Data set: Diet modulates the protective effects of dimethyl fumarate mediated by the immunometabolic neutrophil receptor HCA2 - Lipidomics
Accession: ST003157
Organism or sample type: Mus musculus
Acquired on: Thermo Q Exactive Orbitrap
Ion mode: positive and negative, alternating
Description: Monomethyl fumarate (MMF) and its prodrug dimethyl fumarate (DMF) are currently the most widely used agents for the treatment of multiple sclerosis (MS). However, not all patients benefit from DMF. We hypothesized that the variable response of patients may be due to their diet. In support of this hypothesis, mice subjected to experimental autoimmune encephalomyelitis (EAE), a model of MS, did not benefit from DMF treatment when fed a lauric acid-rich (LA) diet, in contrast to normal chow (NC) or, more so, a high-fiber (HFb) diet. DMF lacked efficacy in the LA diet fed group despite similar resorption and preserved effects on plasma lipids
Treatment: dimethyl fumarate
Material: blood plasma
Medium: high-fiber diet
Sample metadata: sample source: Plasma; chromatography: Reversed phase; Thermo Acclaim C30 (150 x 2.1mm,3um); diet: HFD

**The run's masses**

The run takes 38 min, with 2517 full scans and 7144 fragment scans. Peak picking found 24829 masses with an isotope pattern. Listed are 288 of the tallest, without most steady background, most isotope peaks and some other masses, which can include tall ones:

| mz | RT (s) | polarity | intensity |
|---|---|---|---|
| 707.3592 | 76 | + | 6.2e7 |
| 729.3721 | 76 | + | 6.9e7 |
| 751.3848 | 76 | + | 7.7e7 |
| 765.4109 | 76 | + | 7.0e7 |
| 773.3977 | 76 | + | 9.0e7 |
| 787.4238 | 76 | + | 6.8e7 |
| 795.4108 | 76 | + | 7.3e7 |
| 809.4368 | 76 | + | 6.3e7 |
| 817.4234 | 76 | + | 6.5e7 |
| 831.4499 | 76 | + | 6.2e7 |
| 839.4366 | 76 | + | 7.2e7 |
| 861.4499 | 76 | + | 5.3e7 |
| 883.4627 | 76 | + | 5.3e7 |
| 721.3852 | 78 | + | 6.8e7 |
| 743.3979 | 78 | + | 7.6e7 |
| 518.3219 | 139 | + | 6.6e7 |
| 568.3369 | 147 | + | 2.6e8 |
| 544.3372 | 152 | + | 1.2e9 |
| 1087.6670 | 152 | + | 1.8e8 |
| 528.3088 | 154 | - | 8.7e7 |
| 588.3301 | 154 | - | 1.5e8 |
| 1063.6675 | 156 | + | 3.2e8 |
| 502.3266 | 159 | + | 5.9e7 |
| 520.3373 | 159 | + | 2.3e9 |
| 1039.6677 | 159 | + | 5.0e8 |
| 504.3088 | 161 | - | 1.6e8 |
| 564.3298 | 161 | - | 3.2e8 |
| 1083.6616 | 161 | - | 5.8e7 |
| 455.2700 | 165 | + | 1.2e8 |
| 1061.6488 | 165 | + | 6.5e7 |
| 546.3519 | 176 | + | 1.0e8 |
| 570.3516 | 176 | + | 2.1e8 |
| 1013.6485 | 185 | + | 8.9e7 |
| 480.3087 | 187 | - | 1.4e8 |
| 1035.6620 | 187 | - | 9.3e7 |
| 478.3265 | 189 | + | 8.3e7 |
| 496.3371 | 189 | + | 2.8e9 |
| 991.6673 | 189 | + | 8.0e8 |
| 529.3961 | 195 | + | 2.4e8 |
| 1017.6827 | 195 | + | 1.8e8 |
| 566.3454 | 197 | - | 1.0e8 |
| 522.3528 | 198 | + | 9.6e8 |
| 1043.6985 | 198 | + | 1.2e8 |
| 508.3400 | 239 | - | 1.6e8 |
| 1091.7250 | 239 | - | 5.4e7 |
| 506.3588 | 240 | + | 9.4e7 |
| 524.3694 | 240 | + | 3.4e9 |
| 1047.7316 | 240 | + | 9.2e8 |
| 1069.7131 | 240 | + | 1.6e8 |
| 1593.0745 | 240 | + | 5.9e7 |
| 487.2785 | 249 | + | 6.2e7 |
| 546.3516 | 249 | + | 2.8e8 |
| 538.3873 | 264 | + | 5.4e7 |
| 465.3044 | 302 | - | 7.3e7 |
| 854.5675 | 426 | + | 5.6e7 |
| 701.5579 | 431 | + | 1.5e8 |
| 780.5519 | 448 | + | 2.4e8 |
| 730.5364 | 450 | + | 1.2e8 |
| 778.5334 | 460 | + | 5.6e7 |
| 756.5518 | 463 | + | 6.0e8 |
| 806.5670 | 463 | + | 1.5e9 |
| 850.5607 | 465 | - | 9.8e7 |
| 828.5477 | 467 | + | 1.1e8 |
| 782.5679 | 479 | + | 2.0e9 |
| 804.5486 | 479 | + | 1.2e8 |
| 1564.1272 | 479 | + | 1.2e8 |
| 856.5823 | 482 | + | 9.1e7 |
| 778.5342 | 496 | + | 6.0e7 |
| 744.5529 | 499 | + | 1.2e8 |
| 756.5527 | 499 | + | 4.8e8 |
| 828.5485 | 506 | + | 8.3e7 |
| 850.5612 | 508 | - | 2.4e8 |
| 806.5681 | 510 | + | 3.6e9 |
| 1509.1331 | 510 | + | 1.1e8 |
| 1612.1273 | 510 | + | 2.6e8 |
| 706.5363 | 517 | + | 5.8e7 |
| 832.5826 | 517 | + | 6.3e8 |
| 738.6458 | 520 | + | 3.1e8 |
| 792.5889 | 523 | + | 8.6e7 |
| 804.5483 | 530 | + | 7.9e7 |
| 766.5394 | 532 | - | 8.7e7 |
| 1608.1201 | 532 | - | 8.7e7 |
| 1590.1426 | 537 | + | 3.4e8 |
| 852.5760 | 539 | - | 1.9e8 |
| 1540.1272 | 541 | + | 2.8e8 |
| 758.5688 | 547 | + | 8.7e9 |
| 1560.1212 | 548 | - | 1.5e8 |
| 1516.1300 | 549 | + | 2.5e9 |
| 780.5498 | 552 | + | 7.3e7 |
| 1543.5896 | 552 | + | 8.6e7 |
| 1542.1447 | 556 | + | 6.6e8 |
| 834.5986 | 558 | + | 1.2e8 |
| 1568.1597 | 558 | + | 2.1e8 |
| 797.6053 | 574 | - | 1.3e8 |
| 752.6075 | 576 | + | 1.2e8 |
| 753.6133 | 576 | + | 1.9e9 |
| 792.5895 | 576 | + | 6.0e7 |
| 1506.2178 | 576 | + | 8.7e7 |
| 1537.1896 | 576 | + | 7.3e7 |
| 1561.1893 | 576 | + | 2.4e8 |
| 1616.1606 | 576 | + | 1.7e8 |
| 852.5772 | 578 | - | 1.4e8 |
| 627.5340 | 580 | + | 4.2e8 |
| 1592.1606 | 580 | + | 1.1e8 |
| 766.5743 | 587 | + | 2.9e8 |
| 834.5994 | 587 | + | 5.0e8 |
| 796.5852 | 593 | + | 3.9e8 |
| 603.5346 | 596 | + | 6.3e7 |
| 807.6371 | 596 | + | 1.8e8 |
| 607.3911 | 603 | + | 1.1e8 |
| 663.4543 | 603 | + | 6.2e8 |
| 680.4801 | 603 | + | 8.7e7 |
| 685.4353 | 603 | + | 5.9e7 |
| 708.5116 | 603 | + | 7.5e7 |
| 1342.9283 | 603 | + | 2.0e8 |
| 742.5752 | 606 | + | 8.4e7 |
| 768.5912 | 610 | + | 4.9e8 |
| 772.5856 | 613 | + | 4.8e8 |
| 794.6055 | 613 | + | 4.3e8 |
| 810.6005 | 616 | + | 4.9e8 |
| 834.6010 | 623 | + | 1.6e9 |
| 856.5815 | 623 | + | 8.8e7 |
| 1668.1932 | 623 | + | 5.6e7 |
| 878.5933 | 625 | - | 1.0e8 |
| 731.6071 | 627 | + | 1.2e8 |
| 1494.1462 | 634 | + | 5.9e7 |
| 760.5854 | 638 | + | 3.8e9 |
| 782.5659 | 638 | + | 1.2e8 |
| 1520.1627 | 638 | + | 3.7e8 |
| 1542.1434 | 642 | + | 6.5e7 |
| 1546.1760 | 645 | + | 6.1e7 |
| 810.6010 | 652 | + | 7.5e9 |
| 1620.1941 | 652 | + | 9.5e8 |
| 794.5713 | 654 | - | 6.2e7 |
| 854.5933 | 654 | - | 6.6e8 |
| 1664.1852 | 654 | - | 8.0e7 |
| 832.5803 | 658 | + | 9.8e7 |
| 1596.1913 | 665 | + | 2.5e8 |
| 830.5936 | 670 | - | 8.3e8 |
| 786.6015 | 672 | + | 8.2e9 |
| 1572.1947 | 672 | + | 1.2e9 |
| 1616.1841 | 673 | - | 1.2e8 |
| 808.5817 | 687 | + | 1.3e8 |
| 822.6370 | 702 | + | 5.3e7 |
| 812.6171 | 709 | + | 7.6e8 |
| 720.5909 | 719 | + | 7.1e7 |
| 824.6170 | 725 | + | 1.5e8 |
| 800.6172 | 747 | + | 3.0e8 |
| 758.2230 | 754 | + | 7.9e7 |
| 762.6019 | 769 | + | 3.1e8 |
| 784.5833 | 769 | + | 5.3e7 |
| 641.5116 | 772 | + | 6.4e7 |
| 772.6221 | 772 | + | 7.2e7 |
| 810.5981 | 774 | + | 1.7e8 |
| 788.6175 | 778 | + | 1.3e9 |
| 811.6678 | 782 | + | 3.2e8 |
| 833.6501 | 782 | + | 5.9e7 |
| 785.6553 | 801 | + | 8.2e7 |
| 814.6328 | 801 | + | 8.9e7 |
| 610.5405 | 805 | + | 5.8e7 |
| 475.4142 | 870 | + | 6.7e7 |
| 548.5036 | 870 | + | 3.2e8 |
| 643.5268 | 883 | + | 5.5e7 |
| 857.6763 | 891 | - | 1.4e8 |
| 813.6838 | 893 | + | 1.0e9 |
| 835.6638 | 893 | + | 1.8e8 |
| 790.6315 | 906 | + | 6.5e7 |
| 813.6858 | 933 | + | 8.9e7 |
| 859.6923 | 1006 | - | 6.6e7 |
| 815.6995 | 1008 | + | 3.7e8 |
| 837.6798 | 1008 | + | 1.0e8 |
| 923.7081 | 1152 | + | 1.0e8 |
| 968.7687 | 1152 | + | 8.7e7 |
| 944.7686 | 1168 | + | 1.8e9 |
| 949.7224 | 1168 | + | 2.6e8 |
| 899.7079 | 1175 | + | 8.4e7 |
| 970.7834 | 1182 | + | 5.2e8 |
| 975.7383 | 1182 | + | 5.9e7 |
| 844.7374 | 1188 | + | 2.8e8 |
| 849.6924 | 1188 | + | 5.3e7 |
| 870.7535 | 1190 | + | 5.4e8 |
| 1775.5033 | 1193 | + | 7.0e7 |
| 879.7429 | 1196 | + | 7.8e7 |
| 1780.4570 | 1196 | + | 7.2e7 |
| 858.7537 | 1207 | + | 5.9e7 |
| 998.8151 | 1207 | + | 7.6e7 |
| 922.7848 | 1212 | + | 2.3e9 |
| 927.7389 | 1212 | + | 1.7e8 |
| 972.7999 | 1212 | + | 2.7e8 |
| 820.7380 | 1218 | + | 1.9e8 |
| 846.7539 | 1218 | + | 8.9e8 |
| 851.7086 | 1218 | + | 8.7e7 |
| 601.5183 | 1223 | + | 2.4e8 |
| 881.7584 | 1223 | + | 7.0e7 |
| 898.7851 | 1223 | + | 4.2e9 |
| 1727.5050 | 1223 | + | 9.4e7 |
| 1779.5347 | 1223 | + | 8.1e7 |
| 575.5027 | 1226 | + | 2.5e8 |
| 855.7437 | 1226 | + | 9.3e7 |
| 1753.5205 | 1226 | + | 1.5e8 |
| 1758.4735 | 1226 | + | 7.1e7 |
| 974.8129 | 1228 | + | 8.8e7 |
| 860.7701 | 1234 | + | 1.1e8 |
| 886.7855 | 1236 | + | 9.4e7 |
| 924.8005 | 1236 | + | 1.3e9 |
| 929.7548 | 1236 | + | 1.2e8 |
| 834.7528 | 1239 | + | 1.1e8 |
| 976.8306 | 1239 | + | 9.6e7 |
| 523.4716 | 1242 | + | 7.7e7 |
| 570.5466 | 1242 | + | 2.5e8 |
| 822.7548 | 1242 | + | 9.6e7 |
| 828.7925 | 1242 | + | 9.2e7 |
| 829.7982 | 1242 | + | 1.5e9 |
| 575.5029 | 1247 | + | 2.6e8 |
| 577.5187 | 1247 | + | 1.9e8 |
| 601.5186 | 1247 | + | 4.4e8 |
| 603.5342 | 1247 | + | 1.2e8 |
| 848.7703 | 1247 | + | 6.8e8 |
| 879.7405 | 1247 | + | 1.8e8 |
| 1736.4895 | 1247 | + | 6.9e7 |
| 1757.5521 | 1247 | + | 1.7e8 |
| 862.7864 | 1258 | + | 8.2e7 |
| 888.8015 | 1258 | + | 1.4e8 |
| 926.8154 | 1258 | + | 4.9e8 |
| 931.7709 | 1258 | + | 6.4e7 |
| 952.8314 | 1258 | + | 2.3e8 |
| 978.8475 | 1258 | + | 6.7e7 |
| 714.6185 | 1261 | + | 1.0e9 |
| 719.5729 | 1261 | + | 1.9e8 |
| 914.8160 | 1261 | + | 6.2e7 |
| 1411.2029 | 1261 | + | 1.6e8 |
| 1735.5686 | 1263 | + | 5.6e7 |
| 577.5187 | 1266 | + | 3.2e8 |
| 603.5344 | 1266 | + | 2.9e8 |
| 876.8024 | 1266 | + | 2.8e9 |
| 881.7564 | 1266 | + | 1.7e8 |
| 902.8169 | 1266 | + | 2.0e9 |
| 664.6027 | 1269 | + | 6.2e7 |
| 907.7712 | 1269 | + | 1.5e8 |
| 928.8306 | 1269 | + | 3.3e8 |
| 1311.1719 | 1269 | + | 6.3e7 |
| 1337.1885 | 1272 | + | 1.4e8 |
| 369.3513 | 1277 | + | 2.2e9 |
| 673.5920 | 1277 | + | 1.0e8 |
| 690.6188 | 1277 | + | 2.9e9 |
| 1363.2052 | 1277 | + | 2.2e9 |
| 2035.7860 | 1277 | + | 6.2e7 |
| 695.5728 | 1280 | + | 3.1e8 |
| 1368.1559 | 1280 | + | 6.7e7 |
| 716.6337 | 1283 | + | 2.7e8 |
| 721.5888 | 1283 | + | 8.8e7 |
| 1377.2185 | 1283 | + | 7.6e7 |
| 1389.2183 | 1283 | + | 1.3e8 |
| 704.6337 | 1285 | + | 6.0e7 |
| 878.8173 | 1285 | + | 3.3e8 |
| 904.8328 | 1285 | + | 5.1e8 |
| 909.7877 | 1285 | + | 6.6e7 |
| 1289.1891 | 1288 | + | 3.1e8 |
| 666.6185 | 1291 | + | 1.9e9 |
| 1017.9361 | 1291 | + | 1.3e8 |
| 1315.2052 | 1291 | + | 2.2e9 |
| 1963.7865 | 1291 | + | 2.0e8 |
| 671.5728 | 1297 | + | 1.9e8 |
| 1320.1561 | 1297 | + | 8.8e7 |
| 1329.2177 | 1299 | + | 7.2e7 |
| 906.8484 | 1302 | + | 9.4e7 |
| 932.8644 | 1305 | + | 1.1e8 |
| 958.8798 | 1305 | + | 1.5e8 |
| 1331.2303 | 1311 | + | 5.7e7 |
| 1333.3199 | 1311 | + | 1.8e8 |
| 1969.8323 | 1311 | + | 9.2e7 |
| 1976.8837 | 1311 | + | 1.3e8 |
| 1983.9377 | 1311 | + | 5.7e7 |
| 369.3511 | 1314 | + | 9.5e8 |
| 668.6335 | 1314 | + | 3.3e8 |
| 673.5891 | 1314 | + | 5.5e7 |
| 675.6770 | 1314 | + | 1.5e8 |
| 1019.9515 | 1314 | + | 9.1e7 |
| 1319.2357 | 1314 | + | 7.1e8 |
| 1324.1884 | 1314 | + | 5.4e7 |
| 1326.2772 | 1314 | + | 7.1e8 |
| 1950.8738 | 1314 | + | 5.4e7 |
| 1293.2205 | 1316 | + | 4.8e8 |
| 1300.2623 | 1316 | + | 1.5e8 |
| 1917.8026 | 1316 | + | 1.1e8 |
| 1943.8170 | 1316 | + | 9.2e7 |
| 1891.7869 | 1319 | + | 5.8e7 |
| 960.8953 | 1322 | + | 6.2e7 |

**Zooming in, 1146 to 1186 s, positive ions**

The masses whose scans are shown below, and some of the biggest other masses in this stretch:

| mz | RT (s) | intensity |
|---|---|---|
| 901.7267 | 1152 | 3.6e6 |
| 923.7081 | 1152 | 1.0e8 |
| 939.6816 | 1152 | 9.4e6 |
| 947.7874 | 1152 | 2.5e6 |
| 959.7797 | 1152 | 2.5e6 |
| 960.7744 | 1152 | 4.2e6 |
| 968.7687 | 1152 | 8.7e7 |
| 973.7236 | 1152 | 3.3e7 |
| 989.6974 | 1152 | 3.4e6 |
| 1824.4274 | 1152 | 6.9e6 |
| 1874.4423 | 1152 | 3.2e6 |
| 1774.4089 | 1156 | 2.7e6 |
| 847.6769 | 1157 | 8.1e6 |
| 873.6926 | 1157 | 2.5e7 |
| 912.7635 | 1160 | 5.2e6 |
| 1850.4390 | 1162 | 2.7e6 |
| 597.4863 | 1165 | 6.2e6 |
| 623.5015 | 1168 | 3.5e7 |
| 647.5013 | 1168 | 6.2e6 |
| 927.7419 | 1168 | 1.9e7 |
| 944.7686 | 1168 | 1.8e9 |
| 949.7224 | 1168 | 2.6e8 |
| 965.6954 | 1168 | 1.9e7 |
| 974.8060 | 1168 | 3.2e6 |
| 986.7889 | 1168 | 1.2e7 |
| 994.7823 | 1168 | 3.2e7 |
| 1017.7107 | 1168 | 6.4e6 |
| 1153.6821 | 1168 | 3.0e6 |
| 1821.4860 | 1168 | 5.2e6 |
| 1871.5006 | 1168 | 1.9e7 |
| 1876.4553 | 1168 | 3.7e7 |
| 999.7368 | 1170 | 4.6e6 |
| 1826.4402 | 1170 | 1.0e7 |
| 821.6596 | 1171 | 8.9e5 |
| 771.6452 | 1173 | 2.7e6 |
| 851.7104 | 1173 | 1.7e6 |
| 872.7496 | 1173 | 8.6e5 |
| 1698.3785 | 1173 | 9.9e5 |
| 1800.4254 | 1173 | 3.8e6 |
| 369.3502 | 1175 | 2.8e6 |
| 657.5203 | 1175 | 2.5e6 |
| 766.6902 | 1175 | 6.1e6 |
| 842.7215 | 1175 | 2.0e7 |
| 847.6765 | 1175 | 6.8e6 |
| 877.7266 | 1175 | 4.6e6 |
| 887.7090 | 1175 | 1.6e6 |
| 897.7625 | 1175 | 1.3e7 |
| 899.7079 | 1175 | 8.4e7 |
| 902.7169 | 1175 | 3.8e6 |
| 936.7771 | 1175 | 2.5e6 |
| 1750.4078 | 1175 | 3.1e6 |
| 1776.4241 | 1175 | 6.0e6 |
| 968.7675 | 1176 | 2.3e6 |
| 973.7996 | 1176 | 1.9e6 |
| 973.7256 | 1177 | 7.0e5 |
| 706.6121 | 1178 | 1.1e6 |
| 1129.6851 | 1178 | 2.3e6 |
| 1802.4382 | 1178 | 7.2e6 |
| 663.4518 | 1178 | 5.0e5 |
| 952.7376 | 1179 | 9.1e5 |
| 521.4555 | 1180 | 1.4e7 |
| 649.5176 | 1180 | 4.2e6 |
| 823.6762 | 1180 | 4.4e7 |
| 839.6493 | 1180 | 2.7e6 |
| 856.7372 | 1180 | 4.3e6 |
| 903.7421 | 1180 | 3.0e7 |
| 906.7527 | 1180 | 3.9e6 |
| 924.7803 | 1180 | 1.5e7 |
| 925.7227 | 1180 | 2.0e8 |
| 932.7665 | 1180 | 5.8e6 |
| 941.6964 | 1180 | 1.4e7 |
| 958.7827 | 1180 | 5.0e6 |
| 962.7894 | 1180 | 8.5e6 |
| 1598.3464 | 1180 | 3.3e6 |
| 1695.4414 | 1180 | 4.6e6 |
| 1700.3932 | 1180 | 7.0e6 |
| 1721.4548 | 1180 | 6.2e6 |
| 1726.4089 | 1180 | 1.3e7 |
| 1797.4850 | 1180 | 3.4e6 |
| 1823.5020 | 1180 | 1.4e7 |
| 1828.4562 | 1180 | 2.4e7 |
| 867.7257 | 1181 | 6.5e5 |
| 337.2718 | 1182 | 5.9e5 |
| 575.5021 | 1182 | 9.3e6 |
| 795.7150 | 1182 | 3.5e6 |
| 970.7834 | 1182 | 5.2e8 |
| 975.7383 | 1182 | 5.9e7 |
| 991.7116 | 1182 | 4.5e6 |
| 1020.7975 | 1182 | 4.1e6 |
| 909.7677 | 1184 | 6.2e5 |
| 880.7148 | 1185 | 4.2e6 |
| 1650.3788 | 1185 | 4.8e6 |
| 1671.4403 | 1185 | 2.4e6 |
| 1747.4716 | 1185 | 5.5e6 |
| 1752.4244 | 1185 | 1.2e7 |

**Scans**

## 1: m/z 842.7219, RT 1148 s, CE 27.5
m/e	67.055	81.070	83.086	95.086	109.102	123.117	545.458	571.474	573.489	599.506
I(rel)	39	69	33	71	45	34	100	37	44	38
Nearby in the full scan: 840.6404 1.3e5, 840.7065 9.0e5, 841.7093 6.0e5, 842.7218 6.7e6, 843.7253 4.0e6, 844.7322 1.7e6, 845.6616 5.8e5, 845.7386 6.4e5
Lipid: TG 50:5 (C53H92O6, [M+NH4]+). Sum composition; the individual chains are not resolved.
Fragment ions:
  599.506 = C39H67O4+
  573.489 = C37H65O4+
  571.474 = C37H63O4+
  545.458 = C35H61O4+
  123.117 = C9H15+
  109.102 = C8H13+
  95.086 = C7H11+
  83.086 = C6H11+
  81.070 = C6H9+
  67.055 = C5H7+

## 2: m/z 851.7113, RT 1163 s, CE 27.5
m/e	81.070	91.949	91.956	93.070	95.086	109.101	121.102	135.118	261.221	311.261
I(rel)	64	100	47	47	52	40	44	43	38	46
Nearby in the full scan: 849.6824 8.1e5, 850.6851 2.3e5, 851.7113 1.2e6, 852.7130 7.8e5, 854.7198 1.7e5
Best ion formula, uncertain: C55H95O6+.
Fragment ions:
  311.261 = C19H35O3+
  261.221 = C18H29O+
  135.118 = C10H15+
  121.102 = C9H13+
  109.101 = C8H13+
  95.086 = C7H11+
  93.070 = C7H9+
  81.070 = C6H9+

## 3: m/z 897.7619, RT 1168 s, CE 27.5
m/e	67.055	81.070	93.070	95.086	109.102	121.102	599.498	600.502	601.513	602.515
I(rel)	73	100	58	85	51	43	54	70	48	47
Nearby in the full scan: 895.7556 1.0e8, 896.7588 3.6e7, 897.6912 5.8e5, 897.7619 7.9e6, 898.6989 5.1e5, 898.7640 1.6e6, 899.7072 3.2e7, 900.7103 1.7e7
Composition C56H101N2O6+; not identified further. Another ion of the same compound would help confirm this.
Fragment ions:
  602.515 = C38H68NO4+
  601.513 = C34H69N2O6+
  600.502 = C38H66NO4+
  599.498 = C34H67N2O6+
  121.102 = C9H13+
  109.102 = C8H13+
  95.086 = C7H11+
  93.070 = C7H9+
  81.070 = C6H9+
  67.055 = C5H7+

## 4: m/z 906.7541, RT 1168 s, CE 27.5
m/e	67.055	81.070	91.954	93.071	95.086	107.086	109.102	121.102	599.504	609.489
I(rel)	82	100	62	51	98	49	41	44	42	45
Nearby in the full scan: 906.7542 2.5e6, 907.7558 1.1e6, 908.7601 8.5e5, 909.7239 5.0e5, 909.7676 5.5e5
Level 3: TG 55:8 | C58H96O6 | [M+NH4]+. Sum composition; the individual chains are not resolved.
Fragment ions:
  609.489 = C40H65O4+
  599.504 = C39H67O4+
  121.102 = C9H13+
  109.102 = C8H13+
  107.086 = C8H11+
  95.086 = C7H11+
  93.071 = C7H9+
  81.070 = C6H9+
  67.055 = C5H7+

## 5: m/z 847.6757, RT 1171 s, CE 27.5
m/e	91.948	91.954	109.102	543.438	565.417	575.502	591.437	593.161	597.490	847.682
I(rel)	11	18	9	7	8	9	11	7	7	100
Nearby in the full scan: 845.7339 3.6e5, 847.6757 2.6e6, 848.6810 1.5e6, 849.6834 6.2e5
This mass peaks at the same time as that of scan 1, and together they fit one molecule, C53H92O6, as [M+NH4]+ there and [M+Na]+ here. That would make the ion C53H92NaO6+.
Fragment ions:
  847.682 = precursor
  591.437 = C37H60NaO4+
  109.102 = C8H13+

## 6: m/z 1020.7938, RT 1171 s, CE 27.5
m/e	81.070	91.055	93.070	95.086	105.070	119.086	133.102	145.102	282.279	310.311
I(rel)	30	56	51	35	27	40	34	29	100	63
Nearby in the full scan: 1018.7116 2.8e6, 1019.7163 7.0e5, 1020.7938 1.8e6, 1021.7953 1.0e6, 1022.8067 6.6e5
Best ion formula, uncertain: C67H106NO6+. Class: Glycerolipids. This scan alone may not settle the call.
Fragment ions:
  310.311 = C20H40NO+
  282.279 = C18H36NO+
  145.102 = C11H13+
  133.102 = C10H13+
  119.086 = C9H11+
  105.070 = C8H9+
  95.086 = C7H11+
  93.070 = C7H9+
  91.055 = C7H7+
  81.070 = C6H9+

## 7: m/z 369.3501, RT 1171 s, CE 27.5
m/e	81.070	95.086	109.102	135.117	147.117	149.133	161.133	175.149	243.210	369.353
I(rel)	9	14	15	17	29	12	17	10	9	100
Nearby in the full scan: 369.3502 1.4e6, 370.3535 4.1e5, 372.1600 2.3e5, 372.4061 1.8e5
Composition C27H45+; not identified further. Class: Steroids and steroid derivatives.
Fragment ions:
  369.353 = precursor
  243.210 = C18H27+
  175.149 = C13H19+
  161.133 = C12H17+
  149.133 = C11H17+
  147.117 = C11H15+
  135.117 = C10H15+
  109.102 = C8H13+
  95.086 = C7H11+
  81.070 = C6H9+

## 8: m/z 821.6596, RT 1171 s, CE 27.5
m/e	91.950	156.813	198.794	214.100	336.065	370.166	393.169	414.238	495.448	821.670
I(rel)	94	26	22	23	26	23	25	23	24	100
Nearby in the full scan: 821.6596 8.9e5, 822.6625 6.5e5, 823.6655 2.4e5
Best ion formula, uncertain: C51H90NaO6+. This scan alone may not settle the call.

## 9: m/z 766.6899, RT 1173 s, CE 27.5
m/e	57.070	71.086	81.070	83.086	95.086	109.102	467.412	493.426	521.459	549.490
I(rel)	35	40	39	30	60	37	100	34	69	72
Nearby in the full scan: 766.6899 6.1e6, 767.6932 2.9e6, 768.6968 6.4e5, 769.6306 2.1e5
Level 3: TG 44:1 | C47H88O6 | [M+NH4]+. Only the total of carbons and double bonds is known.
Fragment ions:
  549.490 = C35H65O4+
  521.459 = C33H61O4+
  493.426 = C31H57O4+
  467.412 = C29H55O4+
  109.102 = C8H13+
  95.086 = C7H11+
  83.086 = C6H11+
  81.070 = C6H9+
  71.086 = C5H11+
  57.070 = C4H9+

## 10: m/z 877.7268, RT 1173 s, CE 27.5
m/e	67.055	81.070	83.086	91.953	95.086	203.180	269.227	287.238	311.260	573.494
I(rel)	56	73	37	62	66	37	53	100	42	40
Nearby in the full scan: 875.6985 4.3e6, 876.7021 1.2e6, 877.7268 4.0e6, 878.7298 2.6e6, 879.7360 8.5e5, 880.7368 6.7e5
Best ion formula, uncertain: C57H97O6+.
Fragment ions:
  573.494 = C37H65O4+
  311.260 = C19H35O3+
  287.238 = C20H31O+
  269.227 = C20H29+
  203.180 = C15H23+
  95.086 = C7H11+
  83.086 = C6H11+
  81.070 = C6H9+
  67.055 = C5H7+

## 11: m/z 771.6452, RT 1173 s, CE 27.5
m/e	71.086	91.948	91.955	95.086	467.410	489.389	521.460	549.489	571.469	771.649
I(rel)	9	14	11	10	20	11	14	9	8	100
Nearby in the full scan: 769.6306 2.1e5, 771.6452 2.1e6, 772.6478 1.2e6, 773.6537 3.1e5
Elutes with scan 9, and together they fit one molecule, C47H88O6, as [M+NH4]+ there and [M+Na]+ here. That would make the ion C47H88NaO6+.
Fragment ions:
  771.649 = precursor
  571.469 = C35H64NaO4+
  489.389 = C29H54NaO4+
  95.086 = C7H11+
  71.086 = C5H11+

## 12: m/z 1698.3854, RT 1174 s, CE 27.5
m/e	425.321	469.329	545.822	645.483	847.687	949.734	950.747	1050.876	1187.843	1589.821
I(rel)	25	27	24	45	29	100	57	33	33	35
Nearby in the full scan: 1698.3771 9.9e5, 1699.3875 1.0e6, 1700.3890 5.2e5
Best ion formula, uncertain: C110H185O12+. Another ion of the same compound would help confirm this. Much of the strong signal is not assigned to this ion.

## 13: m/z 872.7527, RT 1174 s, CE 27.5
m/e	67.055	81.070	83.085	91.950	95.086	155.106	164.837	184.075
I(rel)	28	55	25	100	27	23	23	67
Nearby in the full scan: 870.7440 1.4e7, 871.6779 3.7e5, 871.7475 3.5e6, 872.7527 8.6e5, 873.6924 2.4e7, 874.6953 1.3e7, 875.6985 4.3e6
By mass alone: 95.086 C7H11+, 83.085 C6H11+, 81.070 C6H9+, 67.055 C5H7+.

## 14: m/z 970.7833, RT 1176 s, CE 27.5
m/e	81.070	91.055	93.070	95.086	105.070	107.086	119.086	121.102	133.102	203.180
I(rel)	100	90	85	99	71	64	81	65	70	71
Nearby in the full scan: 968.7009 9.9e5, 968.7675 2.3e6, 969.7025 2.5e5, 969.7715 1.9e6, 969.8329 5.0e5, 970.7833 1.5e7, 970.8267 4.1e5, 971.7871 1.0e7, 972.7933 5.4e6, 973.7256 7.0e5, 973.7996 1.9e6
[M+NH4]+ of TG 60:11, C63H100O6 (rule-based lipid annotation).
Fragment ions:
  203.180 = C15H23+
  133.102 = C10H13+
  121.102 = C9H13+
  119.086 = C9H11+
  107.086 = C8H11+
  105.070 = C8H9+
  95.086 = C7H11+
  93.070 = C7H9+
  91.055 = C7H7+
  81.070 = C6H9+

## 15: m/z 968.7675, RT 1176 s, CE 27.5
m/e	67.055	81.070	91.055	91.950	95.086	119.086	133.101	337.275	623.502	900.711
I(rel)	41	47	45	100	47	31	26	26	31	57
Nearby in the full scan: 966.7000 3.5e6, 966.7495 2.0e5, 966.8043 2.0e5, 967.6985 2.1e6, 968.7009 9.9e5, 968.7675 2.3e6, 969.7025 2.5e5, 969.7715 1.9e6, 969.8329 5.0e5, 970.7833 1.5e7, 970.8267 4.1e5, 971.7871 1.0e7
Composition C63H102NO6+; not identified further. Class: Glycerolipids.
Fragment ions:
  900.711 = C58H94NO6+ (loss of C5H8)
  623.502 = C41H67O4+
  337.275 = C21H37O3+
  133.101 = C10H13+
  119.086 = C9H11+
  95.086 = C7H11+
  91.055 = C7H7+
  81.070 = C6H9+
  67.055 = C5H7+

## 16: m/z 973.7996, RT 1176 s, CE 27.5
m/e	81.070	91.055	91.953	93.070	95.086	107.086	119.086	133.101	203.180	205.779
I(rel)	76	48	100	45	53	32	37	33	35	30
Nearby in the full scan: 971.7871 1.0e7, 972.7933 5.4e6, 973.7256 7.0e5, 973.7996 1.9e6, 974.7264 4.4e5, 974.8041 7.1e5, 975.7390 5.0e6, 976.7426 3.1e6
Best ion formula, uncertain: C62H105N2O6+. Another ion of the same compound would help confirm this.
Fragment ions:
  203.180 = C15H23+
  133.101 = C10H13+
  119.086 = C9H11+
  107.086 = C8H11+
  95.086 = C7H11+
  93.070 = C7H9+
  91.055 = C7H7+
  81.070 = C6H9+

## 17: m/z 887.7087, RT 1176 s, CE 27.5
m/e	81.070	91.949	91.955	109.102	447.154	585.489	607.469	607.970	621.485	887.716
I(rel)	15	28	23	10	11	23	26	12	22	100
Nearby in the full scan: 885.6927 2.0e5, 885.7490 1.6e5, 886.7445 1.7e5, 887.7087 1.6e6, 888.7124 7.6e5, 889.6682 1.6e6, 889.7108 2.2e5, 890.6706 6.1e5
Composition C56H96NaO6+; not identified further. Class: Glycerolipids. Another ion of the same compound would help confirm this.
Fragment ions:
  887.716 = precursor
  109.102 = C8H13+
  81.070 = C6H9+

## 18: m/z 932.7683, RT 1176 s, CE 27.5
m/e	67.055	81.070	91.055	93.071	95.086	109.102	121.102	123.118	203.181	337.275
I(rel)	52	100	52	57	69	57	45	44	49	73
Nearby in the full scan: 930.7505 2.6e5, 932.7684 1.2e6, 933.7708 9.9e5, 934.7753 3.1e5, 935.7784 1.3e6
Best ion formula, uncertain: C60H102NO6+.
Fragment ions:
  337.275 = C21H37O3+
  203.181 = C15H23+
  123.118 = C9H15+
  121.102 = C9H13+
  109.102 = C8H13+
  95.086 = C7H11+
  93.071 = C7H9+
  91.055 = C7H7+
  81.070 = C6H9+
  67.055 = C5H7+

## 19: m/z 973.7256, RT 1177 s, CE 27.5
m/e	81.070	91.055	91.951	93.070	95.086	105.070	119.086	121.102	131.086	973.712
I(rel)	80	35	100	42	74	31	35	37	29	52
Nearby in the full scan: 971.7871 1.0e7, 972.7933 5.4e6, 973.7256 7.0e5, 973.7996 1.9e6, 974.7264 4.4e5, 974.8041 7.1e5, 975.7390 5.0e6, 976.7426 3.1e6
Composition C63H98NaO6+; not identified further. Class: Glycerolipids. Another ion of the same compound would help confirm this. The spectrum may be mixed.
Fragment ions:
  131.086 = C10H11+
  121.102 = C9H13+
  119.086 = C9H11+
  105.070 = C8H9+
  95.086 = C7H11+
  93.070 = C7H9+
  91.055 = C7H7+
  81.070 = C6H9+

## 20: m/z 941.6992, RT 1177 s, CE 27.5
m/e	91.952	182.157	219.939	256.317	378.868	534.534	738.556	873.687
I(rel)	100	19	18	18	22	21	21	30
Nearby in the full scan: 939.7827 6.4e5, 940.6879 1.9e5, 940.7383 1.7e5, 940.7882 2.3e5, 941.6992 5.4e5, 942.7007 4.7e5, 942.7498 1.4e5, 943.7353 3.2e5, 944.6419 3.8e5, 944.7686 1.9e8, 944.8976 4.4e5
Best ion formula, uncertain: C59H98KO6+. Another ion of the same compound would help confirm this. Much of the strong signal is not assigned to this ion.

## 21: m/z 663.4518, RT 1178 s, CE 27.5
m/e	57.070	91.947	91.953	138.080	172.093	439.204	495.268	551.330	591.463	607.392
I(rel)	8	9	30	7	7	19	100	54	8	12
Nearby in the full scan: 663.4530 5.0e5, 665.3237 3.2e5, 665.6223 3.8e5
Likely Tris(2,4-di-tert-butylphenyl)phosphate, CC(C)(C)c1ccc(OP(=O)(Oc2ccc(C(C)(C)C)cc2C(C)(C)C)Oc2ccc(C(C)(C)C)cc2C(C)(C)C)c(C(C)(C)C)c1 or a close isomer (C42H63O4P, [M+H]+). Class: Organic phosphoric acids and derivatives.
Ranked candidates for C42H63O4P [M+H]+:
  Tris(2,4-di-tert-butylphenyl)phosphate, CC(C)(C)c1ccc(OP(=O)(Oc2ccc(C(C)(C)C)cc2C(C)(C)C)Oc2ccc(C(C)(C)C)cc2C(C)(C)C)c(C(C)(C)C)c1 (0.47)
  tris(3,5-ditert-butylphenyl) phosphate, CC(C)(C)c1cc(OP(=O)(Oc2cc(C(C)(C)C)cc(C(C)(C)C)c2)Oc2cc(C(C)(C)C)cc(C(C)(C)C)c2)cc(C(C)(C)C)c1 (0.04)
  none of these (0.49)
Fragment ions:
  607.392 = C38H56O4P+ (loss of C4H8)
  551.330 = C34H48O4P+
  495.268 = C30H40O4P+
  439.204 = C26H32O4P+
  57.070 = C4H9+

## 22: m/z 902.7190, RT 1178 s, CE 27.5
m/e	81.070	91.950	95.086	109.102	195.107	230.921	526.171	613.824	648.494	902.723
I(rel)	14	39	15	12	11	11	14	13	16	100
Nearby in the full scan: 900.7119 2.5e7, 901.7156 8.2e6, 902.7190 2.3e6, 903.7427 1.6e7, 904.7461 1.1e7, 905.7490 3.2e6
By mass alone: 109.102 C8H13+, 95.086 C7H11+, 81.070 C6H9+.

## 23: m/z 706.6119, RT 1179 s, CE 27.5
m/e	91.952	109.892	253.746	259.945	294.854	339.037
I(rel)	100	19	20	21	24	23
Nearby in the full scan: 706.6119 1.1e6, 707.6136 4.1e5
Best ion formula, uncertain: C47H80NO3+. Another ion of the same compound would help confirm this. Much of the strong signal is not assigned to this ion.

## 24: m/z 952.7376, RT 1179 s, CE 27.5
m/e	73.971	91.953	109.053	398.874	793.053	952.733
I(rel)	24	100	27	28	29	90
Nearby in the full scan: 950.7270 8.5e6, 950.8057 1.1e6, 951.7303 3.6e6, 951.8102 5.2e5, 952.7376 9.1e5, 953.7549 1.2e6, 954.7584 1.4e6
Best ion formula, uncertain: C60H99NNaO6+. Another ion of the same compound would help confirm this. Much of the strong signal is not assigned to this ion.

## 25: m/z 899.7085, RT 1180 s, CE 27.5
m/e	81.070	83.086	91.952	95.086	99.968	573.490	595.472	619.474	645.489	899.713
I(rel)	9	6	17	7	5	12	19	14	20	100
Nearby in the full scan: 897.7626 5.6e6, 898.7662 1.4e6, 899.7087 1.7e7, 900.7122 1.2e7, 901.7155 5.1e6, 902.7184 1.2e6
Best ion formula, uncertain: C57H96NaO6+.
Fragment ions:
  899.713 = precursor
  95.086 = C7H11+
  83.086 = C6H11+
  81.070 = C6H9+

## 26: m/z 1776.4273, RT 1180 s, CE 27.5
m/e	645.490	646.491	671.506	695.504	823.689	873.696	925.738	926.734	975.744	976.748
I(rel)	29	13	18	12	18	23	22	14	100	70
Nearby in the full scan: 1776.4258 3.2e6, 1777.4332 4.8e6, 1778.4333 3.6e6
Comes out with scan 25, and the two masses fit one molecule, C57H96O6, as [M+Na]+ there and [2M+Na]+ here. The ion is then C114H192NaO12+.

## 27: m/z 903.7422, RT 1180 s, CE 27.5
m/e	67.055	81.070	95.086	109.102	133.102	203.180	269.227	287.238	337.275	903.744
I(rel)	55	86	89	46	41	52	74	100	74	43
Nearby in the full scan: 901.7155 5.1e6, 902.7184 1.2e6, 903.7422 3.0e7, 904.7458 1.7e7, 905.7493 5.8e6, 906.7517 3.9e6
Elutes with scan 20, and together they fit one molecule, C59H98O6, as [M+K]+ there and [M+H]+ here. The ion is then C59H99O6+.
Fragment ions:
  903.744 = precursor
  337.275 = C21H37O3+
  287.238 = C20H31O+
  269.227 = C20H29+
  203.180 = C15H23+
  133.102 = C10H13+
  109.102 = C8H13+
  95.086 = C7H11+
  81.070 = C6H9+
  67.055 = C5H7+

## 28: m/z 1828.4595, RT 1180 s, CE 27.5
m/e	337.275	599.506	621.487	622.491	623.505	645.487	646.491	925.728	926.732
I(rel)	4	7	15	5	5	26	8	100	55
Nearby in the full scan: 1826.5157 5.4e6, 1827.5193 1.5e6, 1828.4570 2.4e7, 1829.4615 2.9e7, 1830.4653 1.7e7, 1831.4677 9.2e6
Comes out with scan 20, and together they fit one molecule, C59H98O6, as [M+K]+ there and [2M+Na]+ here. So this ion is probably C118H196NaO12+.

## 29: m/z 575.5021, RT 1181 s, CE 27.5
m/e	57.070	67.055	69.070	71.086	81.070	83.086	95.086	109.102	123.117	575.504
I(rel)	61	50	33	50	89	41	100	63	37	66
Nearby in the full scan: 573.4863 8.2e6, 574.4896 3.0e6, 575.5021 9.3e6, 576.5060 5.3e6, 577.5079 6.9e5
Composition C37H67O4+; not identified further. Class: Glycerolipids.
Fragment ions:
  575.504 = precursor
  123.117 = C9H15+
  109.102 = C8H13+
  95.086 = C7H11+
  83.086 = C6H11+
  81.070 = C6H9+
  71.086 = C5H11+
  69.070 = C5H9+
  67.055 = C5H7+
  57.070 = C4H9+

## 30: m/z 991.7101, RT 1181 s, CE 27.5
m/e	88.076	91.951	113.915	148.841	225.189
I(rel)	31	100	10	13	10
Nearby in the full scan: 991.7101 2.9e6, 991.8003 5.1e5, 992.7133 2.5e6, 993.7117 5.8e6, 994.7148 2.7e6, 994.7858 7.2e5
Elutes with scan 14, and together they fit one molecule, C63H100O6, as [M+NH4]+ there and [M+K]+ here. So this ion is probably C63H100KO6+.

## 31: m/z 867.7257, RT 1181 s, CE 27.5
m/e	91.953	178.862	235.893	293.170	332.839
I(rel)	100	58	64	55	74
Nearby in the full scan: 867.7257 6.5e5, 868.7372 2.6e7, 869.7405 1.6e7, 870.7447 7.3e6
Best ion formula, uncertain: C55H96NO6+. What was isolated is the M+1 isotope of that ion.

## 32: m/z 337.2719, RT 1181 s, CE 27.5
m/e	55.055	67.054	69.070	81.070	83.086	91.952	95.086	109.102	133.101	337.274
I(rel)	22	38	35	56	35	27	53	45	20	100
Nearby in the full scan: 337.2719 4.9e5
Best ion formula, uncertain: C21H37O3+. Possibly formed in the source.
Fragment ions:
  337.274 = precursor
  133.101 = C10H13+
  109.102 = C8H13+
  95.086 = C7H11+
  83.086 = C6H11+
  81.070 = C6H9+
  69.070 = C5H9+
  67.054 = C5H7+
  55.055 = C4H7+

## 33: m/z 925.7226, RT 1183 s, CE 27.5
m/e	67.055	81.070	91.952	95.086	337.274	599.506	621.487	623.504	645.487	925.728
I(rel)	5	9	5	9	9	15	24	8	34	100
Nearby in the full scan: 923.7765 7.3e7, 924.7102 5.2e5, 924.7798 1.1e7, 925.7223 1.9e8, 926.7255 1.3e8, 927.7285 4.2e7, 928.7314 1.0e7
Appears at about the same time as scan 20, and together they fit one molecule, C59H98O6, as [M+K]+ there and [M+Na]+ here. The ion is then C59H98NaO6+.
Fragment ions:
  925.728 = precursor
  95.086 = C7H11+
  81.070 = C6H9+
  67.055 = C5H7+

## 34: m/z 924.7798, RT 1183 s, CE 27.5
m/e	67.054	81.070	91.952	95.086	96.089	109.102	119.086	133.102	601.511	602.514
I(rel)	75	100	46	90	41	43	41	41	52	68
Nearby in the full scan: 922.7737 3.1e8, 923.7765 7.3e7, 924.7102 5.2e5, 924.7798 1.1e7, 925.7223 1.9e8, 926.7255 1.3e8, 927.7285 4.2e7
By mass alone: 133.102 C10H13+, 119.086 C9H11+, 109.102 C8H13+, 95.086 C7H11+, 81.070 C6H9+, 67.054 C5H7+.

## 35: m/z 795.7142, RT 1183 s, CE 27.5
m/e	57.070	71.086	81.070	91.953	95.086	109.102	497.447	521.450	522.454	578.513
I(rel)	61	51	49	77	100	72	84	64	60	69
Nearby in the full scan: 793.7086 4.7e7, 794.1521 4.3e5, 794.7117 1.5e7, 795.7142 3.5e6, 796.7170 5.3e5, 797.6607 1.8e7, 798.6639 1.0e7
By mass alone: 109.102 C8H13+, 95.086 C7H11+, 81.070 C6H9+, 71.086 C5H11+, 57.070 C4H9+.

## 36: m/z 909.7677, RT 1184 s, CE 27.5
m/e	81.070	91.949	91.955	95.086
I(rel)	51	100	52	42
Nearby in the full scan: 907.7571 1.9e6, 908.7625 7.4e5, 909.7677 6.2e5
Best ion formula, uncertain: C57H101N2O6+. Another ion of the same compound would help confirm this. Much of the strong signal is not assigned to this ion.

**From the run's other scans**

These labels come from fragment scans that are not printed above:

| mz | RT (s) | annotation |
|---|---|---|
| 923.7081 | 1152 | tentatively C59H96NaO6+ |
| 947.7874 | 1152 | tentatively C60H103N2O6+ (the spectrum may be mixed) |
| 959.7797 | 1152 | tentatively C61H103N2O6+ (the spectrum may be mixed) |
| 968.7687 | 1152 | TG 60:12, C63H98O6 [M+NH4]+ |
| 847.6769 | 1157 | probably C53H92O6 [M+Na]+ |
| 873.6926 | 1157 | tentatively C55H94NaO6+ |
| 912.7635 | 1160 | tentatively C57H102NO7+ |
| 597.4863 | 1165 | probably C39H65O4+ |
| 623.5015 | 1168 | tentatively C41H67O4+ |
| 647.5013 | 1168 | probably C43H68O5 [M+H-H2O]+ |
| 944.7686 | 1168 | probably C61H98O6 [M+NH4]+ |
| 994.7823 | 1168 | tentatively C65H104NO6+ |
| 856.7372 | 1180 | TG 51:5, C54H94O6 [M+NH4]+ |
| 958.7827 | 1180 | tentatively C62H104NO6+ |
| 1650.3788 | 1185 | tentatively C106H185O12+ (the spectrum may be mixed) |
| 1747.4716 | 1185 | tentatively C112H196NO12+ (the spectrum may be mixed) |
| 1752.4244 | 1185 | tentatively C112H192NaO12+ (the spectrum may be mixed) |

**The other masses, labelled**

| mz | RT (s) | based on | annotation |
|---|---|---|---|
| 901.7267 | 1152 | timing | probably [M+H]+ of the molecule that gives 923.7081 (tentatively C59H96O6) |
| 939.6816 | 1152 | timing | probably [M+K]+ of the molecule that gives 923.7081 (tentatively C59H96O6) |
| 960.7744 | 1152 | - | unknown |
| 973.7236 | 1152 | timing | probably [M+Na]+ of the molecule that gives 968.7687 (TG 60:12) |
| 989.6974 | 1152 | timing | probably [M+K]+ of the molecule that gives 968.7687 (TG 60:12) |
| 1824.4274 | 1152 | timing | probably [2M+Na]+ of the molecule that gives 923.7081 (tentatively C59H96O6) |
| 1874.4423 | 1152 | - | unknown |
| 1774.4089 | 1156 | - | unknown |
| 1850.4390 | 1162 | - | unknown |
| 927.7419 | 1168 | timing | probably [M+H]+ of the molecule that gives 944.7686 (C61H98O6) |
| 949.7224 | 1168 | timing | probably [M+Na]+ of the molecule that gives 944.7686 (C61H98O6) |
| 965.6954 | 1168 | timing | probably [M+K]+ of the molecule that gives 944.7686 (C61H98O6) |
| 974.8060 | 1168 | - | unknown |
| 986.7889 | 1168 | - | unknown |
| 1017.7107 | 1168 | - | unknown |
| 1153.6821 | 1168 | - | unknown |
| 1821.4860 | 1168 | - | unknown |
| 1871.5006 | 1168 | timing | probably [2M+NH4]+ of the molecule that gives 944.7686 (C61H98O6) |
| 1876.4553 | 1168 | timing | probably [2M+Na]+ of the molecule that gives 944.7686 (C61H98O6) |
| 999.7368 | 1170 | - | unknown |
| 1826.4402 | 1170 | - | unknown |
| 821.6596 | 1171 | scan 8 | tentatively C51H90NaO6+ |
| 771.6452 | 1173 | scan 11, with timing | probably [M+Na]+ of the molecule that gives 766.6902 (TG 44:1) |
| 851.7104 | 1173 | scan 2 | tentatively C55H95O6+ |
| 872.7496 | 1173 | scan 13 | unknown |
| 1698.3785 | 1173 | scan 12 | tentatively C110H185O12+ (the spectrum may be mixed) |
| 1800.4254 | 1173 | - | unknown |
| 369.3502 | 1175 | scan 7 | C27H45+ |
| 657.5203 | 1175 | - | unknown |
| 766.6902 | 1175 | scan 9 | TG 44:1, C47H88O6 [M+NH4]+ |
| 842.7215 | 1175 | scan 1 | TG 50:5, C53H92O6 [M+NH4]+ |
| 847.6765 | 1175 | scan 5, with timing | probably [M+Na]+ of the molecule that gives 842.7215 (TG 50:5) |
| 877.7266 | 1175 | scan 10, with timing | probably [M+H]+ of the molecule that gives 899.7079 (tentatively C57H96O6) |
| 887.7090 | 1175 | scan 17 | probably C56H96NaO6+ |
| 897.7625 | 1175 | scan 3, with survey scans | probably an isotope peak of 894.7529, and not the ion that its scan alone suggests |
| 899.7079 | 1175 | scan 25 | tentatively C57H96NaO6+, which with 877.7266 and 1776.4241 fits [M+Na]+ of C57H96O6 |
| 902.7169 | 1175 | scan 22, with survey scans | probably an isotope peak of 899.7079 |
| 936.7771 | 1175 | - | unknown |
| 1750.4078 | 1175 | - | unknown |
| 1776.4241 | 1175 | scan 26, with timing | probably [2M+Na]+ of the molecule that gives 899.7079 (tentatively C57H96O6) |
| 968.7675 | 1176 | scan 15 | C63H102NO6+ |
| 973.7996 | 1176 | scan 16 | tentatively C62H105N2O6+ |
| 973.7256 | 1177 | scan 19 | probably C63H98NaO6+ (the spectrum may be mixed) |
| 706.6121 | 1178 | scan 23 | tentatively C47H80NO3+ (the spectrum may be mixed) |
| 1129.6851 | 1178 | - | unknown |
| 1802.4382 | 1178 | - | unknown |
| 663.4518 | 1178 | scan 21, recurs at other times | likely Tris(2,4-di-tert-butylphenyl)phosphate or an isomer, C42H63O4P [M+H]+, usually a lab contaminant (perhaps background, or a peak's tail) |
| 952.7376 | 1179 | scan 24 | tentatively C60H99NNaO6+ (the spectrum may be mixed) |
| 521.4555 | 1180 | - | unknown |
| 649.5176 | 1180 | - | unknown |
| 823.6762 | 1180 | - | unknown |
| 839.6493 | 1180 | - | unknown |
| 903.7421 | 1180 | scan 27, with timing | probably [M+H]+ of the molecule that gives 925.7227 (tentatively C59H98O6) |
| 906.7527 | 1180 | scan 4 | TG 55:8, C58H96O6 [M+NH4]+ |
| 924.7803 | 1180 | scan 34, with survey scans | probably an isotope peak of 920.7687 |
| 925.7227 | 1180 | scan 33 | tentatively C59H98NaO6+, which with 903.7421, 941.6964, 1828.4562 and 1823.5020 fits [M+Na]+ of C59H98O6 |
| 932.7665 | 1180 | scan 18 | tentatively C60H102NO6+ |
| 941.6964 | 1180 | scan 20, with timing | probably [M+K]+ of the molecule that gives 925.7227 (tentatively C59H98O6) |
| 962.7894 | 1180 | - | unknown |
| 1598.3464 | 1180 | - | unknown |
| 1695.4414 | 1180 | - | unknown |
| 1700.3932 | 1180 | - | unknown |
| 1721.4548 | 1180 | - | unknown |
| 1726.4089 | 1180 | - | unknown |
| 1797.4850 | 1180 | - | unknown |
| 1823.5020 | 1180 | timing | probably [2M+NH4]+ of the molecule that gives 925.7227 (tentatively C59H98O6) |
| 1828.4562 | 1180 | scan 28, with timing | probably [2M+Na]+ of the molecule that gives 925.7227 (tentatively C59H98O6) |
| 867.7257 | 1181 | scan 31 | perhaps an isotope peak of C55H96NO6+ |
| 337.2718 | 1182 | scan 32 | tentatively C21H37O3+ |
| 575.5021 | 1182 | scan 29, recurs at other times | C37H67O4+ (perhaps background, or a peak's tail) |
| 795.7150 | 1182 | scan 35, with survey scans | probably an isotope peak of 792.7056 |
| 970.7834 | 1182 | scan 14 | TG 60:11, C63H100O6 [M+NH4]+ |
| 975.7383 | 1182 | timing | probably [M+Na]+ of the molecule that gives 970.7834 (TG 60:11) |
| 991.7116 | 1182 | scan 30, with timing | probably [M+K]+ of the molecule that gives 970.7834 (TG 60:11) |
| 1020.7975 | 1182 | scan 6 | tentatively C67H106NO6+ |
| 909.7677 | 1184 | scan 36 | tentatively C57H101N2O6+ (the spectrum may be mixed) |
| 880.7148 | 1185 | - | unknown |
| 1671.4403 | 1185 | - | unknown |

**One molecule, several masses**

- At 1152 s, 3 masses probably come from one molecule, TG 60:12 (C63H98O6): 968.7687 [M+NH4]+, 973.7236 [M+Na]+ and 989.6974 [M+K]+.
- At 1152 s, 4 masses probably come from one molecule, C59H96O6: 923.7081 [M+Na]+, 901.7267 [M+H]+, 939.6816 [M+K]+ and 1824.4274 [2M+Na]+.
- At 1168 s, 6 masses probably come from one molecule, C61H98O6: 944.7686 [M+NH4]+, 927.7419 [M+H]+, 949.7224 [M+Na]+, 965.6954 [M+K]+, 1876.4553 [2M+Na]+ and 1871.5006 [2M+NH4]+.
- At 1175 s, 2 masses probably come from one molecule, TG 50:5 (C53H92O6): 842.7215 [M+NH4]+ and 847.6765 [M+Na]+.
- At 1175 s, 2 masses probably come from one molecule, TG 44:1 (C47H88O6): 766.6902 [M+NH4]+ and 771.6452 [M+Na]+.
- At 1175 s, 3 masses probably come from one molecule, C57H96O6: 899.7079 [M+Na]+, 877.7266 [M+H]+ and 1776.4241 [2M+Na]+.
- At 1180 s, 5 masses probably come from one molecule, C59H98O6: 925.7227 [M+Na]+, 903.7421 [M+H]+, 941.6964 [M+K]+, 1828.4562 [2M+Na]+ and 1823.5020 [2M+NH4]+.
- At 1182 s, 3 masses probably come from one molecule, TG 60:11 (C63H100O6): 970.7834 [M+NH4]+, 975.7383 [M+Na]+ and 991.7116 [M+K]+.